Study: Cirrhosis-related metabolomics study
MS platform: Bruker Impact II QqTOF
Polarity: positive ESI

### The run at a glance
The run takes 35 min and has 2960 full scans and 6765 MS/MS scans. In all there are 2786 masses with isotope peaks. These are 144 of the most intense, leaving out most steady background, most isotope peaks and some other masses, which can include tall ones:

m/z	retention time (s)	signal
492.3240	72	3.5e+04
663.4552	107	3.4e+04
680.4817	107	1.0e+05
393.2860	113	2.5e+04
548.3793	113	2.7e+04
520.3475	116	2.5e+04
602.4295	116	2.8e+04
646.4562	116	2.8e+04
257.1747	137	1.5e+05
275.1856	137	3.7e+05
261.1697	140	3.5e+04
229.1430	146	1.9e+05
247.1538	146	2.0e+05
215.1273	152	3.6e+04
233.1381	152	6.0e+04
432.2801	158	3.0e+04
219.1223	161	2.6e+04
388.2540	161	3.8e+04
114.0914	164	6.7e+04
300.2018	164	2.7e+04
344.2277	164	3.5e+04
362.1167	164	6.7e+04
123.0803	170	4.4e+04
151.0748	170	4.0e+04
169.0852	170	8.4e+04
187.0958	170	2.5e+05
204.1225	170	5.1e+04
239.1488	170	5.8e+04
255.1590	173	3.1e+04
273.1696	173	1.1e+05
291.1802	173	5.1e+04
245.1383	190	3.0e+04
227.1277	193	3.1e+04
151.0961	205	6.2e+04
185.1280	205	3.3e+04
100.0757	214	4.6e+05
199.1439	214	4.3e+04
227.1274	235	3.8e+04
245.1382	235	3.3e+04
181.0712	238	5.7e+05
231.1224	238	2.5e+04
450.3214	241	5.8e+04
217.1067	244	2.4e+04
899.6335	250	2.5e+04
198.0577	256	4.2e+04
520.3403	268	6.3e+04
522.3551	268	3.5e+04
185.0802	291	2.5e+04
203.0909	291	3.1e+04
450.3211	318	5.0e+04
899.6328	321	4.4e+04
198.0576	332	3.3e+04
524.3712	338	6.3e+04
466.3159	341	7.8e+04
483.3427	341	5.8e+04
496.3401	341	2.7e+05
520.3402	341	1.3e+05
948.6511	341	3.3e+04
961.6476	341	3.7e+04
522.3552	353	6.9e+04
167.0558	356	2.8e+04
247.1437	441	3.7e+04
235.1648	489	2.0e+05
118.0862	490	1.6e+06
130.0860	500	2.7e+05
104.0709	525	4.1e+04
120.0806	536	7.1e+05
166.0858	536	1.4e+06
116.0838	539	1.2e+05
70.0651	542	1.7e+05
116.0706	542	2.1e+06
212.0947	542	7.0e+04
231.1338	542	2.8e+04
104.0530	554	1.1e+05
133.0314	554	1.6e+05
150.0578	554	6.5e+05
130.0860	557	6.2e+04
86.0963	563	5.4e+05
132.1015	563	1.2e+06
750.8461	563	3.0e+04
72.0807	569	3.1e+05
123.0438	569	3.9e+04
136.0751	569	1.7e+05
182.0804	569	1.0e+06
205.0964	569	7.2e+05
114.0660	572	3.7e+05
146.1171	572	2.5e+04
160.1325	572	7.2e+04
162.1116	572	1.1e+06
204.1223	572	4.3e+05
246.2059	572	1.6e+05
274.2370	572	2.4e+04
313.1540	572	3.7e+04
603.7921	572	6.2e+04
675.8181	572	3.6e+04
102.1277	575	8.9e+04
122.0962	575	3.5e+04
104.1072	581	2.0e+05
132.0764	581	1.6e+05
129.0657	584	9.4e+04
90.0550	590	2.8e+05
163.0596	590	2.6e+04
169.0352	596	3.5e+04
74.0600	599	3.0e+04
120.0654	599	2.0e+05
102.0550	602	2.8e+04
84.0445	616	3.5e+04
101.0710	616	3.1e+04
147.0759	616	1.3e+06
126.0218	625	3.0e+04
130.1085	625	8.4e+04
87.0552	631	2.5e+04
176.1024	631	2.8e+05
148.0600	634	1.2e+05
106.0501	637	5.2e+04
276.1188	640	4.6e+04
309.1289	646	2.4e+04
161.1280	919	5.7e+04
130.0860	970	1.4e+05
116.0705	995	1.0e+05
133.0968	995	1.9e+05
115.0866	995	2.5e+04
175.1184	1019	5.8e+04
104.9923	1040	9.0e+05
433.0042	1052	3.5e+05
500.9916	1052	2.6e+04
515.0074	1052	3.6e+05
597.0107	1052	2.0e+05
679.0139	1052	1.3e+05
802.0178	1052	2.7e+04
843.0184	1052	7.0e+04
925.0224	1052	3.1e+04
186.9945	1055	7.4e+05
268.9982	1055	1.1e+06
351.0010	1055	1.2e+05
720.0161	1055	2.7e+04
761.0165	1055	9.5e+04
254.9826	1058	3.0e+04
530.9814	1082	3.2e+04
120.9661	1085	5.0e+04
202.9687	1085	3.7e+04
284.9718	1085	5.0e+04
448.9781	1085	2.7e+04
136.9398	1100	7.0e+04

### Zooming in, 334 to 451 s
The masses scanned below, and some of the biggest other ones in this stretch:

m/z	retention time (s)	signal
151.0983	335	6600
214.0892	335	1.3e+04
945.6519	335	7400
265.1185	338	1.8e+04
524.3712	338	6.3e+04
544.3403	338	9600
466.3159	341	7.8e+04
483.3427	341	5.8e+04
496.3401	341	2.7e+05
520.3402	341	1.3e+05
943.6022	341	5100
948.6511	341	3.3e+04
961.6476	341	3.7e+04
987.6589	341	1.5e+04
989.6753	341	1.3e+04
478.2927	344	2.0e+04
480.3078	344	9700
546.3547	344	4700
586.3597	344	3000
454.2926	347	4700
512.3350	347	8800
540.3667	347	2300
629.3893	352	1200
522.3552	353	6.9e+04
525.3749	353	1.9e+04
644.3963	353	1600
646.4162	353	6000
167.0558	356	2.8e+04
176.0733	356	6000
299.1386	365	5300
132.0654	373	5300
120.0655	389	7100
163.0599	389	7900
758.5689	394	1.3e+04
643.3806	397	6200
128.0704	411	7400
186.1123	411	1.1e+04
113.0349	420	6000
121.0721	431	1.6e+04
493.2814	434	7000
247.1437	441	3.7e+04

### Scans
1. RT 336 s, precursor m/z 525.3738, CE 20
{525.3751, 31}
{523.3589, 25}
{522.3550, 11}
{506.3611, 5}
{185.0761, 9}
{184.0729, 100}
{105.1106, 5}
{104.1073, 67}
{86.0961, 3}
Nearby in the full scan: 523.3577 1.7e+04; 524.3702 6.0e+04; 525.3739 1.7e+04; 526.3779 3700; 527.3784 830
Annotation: Composition C26H55NO7P+; not identified further. What was isolated is the M+1 isotope of that ion. Confidence 0.98.

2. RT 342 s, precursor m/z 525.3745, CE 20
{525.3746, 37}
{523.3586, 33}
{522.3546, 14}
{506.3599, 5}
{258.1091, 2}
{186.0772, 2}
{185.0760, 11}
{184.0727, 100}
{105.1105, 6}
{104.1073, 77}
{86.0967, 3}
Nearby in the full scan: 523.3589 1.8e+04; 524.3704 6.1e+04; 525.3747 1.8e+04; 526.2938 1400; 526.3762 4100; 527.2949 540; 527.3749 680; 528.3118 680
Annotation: Composition C26H55NO7P+; not identified further. What was isolated is the M+1 isotope of that ion. Confidence 0.98.

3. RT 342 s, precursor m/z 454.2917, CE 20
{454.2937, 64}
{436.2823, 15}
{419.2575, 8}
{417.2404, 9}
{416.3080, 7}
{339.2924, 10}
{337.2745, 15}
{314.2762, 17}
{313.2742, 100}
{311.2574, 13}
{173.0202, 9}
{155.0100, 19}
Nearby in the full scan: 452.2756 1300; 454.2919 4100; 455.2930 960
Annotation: lysophosphatidylethanolamine; LPE 16:0; C21H44NO7P; [M+H]+.
Peak assignments: 454.2937 C21H45NO7P+ (precursor); 436.2823 C21H43NO6P+ loss of H2O; 419.2575 C21H40O6P+ loss of H2O + NH3; 313.2742 C19H37O3+ loss of C2H8NO4P; 311.2574 C19H35O3+; 173.0202 C3H10O6P+; 155.0100 C3H8O5P+

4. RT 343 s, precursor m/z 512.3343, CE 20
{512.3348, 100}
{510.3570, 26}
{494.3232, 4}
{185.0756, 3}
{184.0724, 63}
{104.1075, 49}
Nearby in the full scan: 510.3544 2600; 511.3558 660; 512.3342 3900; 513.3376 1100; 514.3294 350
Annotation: Tentatively the lipid LPC 16:0;O (C24H50NO8P, [M+H]+). Confidence 0.84.
Peak assignments: 512.3348 C24H51NO8P+ (precursor); 494.3232 C24H49NO7P+ loss of H2O; 184.0724 C5H15NO4P+; 104.1075 C5H14NO+

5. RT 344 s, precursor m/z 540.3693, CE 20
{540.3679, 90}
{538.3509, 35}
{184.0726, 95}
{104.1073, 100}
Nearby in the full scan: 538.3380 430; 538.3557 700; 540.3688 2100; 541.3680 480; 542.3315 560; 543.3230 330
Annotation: Tentatively CCCCCCCCCCCCCCCCCC(=O)OCC(COP(=O)([O-])OCC[N+](C)(C)C)OO or a related isomer (C26H54NO8P, [M+H]+). A better scan would help confirm this. Confidence 0.52.
Peak assignments: 540.3679 C26H55NO8P+ (precursor); 184.0726 C5H15NO4P+; 104.1073 C5H14NO+

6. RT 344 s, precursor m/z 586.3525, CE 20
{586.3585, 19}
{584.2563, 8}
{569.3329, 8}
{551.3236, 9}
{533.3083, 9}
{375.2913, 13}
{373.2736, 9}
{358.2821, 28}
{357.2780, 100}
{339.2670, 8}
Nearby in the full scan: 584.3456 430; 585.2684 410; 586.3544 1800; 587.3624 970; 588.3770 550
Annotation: Likely formula C30H48O10 ([M+NH4]+, ion C30H52NO10+). Confidence 0.72. Class: Steroids and steroid derivatives.
Candidates for C30H48O10 [M+NH4]+, with the chance of each: 18% CC(CCC(=O)O)C1CCC2C3C(O)CC4CC(OC5OC(C(=O)O)C(O)C(O)C5O)CCC4(C)C3CCC12C; 14% hyodeoxycholate 6-O-(beta-glucuronate), CC(CCC(=O)O)C1CCC2C3CC(OC4OC(C(=O)O)C(O)C(O)C4O)C4CC(O)CCC4(C)C3CCC12C; 11% chenodeoxycholoyl-24-O-(beta-glucuronate), CC(CCC(=O)OC1OC(C(=O)O)C(O)C(O)C1O)C1CCC2C3C(O)CC4CC(O)CCC4(C)C3CCC12C; 9% deoxycholic acid 3-glucuronide, CC(CCC(=O)O)C1CCC2C3CCC4CC(OC5OC(C(=O)O)C(O)C(O)C5O)CCC4(C)C3CC(O)C12C; 48% something else
Peak assignments: 586.3585 C30H52NO10+ (precursor); 569.3329 C30H49O10+ loss of NH3; 551.3236 C30H47O9+ loss of H2O + NH3; 533.3083 C30H45O8+ loss of 2 H2O + NH3; 375.2913 C24H39O3+; 373.2736 C24H37O3+; 357.2780 C24H37O2+

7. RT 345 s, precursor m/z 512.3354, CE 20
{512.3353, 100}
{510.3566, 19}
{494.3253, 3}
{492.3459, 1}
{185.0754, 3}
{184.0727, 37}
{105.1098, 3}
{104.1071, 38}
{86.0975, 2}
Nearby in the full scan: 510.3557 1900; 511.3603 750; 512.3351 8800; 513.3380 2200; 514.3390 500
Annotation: Tentatively the lipid LPC 16:0;O (C24H50NO8P, [M+H]+). A better scan would help confirm this. Confidence 0.78.
Peak assignments: 512.3353 C24H51NO8P+ (precursor); 494.3253 C24H49NO7P+ loss of H2O; 184.0727 C5H15NO4P+; 104.1071 C5H14NO+; 86.0975 C5H12N+

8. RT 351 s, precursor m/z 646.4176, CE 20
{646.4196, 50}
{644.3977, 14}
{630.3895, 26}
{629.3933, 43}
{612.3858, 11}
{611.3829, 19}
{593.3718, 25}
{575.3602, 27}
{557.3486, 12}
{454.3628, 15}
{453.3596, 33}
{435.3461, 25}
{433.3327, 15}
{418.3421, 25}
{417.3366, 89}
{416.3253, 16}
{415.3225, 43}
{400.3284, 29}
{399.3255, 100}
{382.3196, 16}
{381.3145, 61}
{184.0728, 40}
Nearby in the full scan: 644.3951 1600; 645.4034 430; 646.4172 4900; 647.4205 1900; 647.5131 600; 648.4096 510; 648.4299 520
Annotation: Losses from the precursor: NH3 to 629.3933, H2O + NH3 to 611.3829.

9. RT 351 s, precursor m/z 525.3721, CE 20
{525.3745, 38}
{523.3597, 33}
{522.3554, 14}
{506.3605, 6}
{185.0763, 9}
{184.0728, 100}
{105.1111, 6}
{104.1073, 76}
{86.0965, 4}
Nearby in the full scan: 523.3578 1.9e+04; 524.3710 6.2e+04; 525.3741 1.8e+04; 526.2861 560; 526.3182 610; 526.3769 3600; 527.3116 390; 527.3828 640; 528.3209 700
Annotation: Composition C26H55NO7P+; not identified further. Confidence 0.98. Class: Glycerophospholipids. What was isolated is the M+1 isotope of that ion.

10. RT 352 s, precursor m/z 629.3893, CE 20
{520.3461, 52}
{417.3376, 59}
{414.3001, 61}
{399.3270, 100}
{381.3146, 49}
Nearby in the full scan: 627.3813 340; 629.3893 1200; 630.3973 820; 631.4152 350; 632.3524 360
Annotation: Tentative composition C33H57O11+. This ion alone may not settle the call. Confidence 0.72.
Peak assignments: 417.3376 C27H45O3+; 399.3270 C27H43O2+

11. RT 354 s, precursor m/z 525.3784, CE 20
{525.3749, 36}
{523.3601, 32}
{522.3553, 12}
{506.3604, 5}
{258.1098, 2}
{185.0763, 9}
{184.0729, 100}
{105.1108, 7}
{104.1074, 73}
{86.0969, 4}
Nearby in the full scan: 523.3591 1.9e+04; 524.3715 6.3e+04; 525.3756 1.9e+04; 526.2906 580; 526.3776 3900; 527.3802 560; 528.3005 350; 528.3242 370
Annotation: Tentative composition C26H55NO7P+. What was isolated is the M+1 isotope of that ion. Confidence 0.69.

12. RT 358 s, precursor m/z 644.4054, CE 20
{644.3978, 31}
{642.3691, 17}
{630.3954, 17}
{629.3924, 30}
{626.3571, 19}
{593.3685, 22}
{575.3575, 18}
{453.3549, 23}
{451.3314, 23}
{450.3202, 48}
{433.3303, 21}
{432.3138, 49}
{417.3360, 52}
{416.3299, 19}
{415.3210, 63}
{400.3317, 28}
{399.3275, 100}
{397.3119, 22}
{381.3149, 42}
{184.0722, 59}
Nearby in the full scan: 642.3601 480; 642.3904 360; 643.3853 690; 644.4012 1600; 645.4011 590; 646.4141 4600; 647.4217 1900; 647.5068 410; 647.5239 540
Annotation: Candidate ion formulas, none certain: C37H59NO6P+, score 0.09.

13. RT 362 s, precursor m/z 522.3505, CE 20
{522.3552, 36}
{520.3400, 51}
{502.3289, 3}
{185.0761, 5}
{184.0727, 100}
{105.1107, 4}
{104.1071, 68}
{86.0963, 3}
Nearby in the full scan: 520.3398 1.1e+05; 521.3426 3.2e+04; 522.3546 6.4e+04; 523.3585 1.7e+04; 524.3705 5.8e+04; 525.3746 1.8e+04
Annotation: Tentative: LPC 18:1 (C26H52NO7P, [M+H]+).
Peak assignments: 522.3552 C26H53NO7P+ (precursor); 184.0727 C5H15NO4P+; 104.1071 C5H14NO+; 86.0963 C5H12N+

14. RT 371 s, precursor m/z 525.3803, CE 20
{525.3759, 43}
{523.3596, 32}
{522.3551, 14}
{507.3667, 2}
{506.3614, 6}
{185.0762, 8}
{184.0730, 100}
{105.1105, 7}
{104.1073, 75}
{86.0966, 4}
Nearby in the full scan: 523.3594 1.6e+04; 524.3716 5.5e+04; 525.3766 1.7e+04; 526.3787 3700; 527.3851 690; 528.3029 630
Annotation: Tentative composition C26H55NO7P+. What was isolated is the M+1 isotope of that ion. Confidence 0.89.

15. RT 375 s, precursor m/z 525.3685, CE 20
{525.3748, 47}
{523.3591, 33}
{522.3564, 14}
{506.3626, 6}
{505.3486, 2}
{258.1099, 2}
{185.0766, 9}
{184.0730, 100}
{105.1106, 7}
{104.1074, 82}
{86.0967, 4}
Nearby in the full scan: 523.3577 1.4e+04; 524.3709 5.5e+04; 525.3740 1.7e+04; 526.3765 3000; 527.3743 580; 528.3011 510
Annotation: Composition C26H55NO7P+; not identified further. Confidence 0.92. Class: Glycerophospholipids. What was isolated is the M+1 isotope of that ion.

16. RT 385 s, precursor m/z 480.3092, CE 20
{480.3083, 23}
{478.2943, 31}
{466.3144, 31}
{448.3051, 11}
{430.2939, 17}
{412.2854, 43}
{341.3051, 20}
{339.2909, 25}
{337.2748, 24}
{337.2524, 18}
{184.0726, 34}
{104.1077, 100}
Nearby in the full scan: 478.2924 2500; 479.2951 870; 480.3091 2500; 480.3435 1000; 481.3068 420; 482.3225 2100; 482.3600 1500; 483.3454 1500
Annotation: Level 4: C23H47NO7P+.
Peak assignments: 480.3083 C23H47NO7P+ (precursor); 430.2939 C19H45NO7P+ loss of C4H2; 412.2854 C19H43NO6P+ loss of C4H4O; 341.3051 C21H41O3+ loss of C2H6NO4P; 339.2909 C21H39O3+ loss of C2H8NO4P; 337.2748 C21H37O3+; 337.2524 C17H38O4P+ loss of C6H9NO3; 184.0726 C5H15NO4P+; 104.1077 C5H14NO+

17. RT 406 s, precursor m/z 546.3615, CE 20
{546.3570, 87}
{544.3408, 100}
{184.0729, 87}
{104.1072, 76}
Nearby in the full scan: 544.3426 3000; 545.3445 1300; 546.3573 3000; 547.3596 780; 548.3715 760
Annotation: Composition C28H53NO7P+; not identified further. Confidence 0.96. Class: Glycerophospholipids. A better scan would help confirm this.
Peak assignments: 546.3570 C28H53NO7P+ (precursor); 184.0729 C5H15NO4P+; 104.1072 C5H14NO+

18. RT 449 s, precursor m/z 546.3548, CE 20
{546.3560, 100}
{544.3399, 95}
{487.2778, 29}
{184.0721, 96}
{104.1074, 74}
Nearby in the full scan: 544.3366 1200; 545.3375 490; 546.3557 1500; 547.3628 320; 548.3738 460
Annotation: Composition C26H54NNaO7P+; not identified further. Confidence 0.98. Class: Glycerophospholipids. This ion alone may not settle the call.
Peak assignments: 546.3560 C26H54NNaO7P+ (precursor); 487.2778 C23H45NaO7P+ loss of C3H9N; 104.1074 C5H14NO+

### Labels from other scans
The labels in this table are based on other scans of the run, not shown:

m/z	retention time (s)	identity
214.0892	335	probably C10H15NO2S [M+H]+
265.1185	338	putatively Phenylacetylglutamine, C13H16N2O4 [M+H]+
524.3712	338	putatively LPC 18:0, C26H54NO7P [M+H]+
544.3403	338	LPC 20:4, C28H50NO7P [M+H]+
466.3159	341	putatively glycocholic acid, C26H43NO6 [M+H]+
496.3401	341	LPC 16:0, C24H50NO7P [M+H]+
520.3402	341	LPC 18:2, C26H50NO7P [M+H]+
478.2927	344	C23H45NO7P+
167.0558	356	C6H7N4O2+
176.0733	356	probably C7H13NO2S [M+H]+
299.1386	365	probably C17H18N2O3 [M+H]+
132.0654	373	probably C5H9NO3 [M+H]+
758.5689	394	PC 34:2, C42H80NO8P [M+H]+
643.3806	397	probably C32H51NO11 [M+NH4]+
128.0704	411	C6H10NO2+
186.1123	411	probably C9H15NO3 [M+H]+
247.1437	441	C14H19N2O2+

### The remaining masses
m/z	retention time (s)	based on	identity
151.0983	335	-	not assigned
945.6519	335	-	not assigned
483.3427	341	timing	probably [M+NH4]+ of the molecule that gives 466.3159 (putatively glycocholic acid)
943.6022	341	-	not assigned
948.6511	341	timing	probably [2M+NH4]+ of the molecule that gives 466.3159 (putatively glycocholic acid)
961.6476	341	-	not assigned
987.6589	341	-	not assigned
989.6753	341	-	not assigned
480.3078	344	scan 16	C23H47NO7P+
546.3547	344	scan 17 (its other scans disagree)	probably C28H53NO7P+
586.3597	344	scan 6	probably C30H48O10 [M+NH4]+
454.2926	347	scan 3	LPE 16:0, C21H44NO7P [M+H]+
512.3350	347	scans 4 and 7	tentatively LPC 16:0;O, C24H50NO8P [M+H]+
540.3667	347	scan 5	tentatively CCCCCCCCCCCCCCCCCC(=O)OCC(COP(=O)([O-])OCC[N+](C)(C)C)OO or an isomer, C26H54NO8P [M+H]+
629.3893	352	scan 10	tentatively C33H57O11+
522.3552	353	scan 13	tentatively LPC 18:1 or an isomer, C26H52NO7P [M+H]+
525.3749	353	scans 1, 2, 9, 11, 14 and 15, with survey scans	probably an isotope peak of 524.3712
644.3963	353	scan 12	not assigned
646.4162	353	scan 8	not assigned
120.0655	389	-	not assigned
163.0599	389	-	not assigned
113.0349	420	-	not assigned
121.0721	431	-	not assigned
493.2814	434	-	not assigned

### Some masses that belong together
- At 341 s, 3 masses probably come from one molecule, putatively glycocholic acid (C26H43NO6): 466.3159 [M+H]+, 483.3427 [M+NH4]+ and 948.6511 [2M+NH4]+.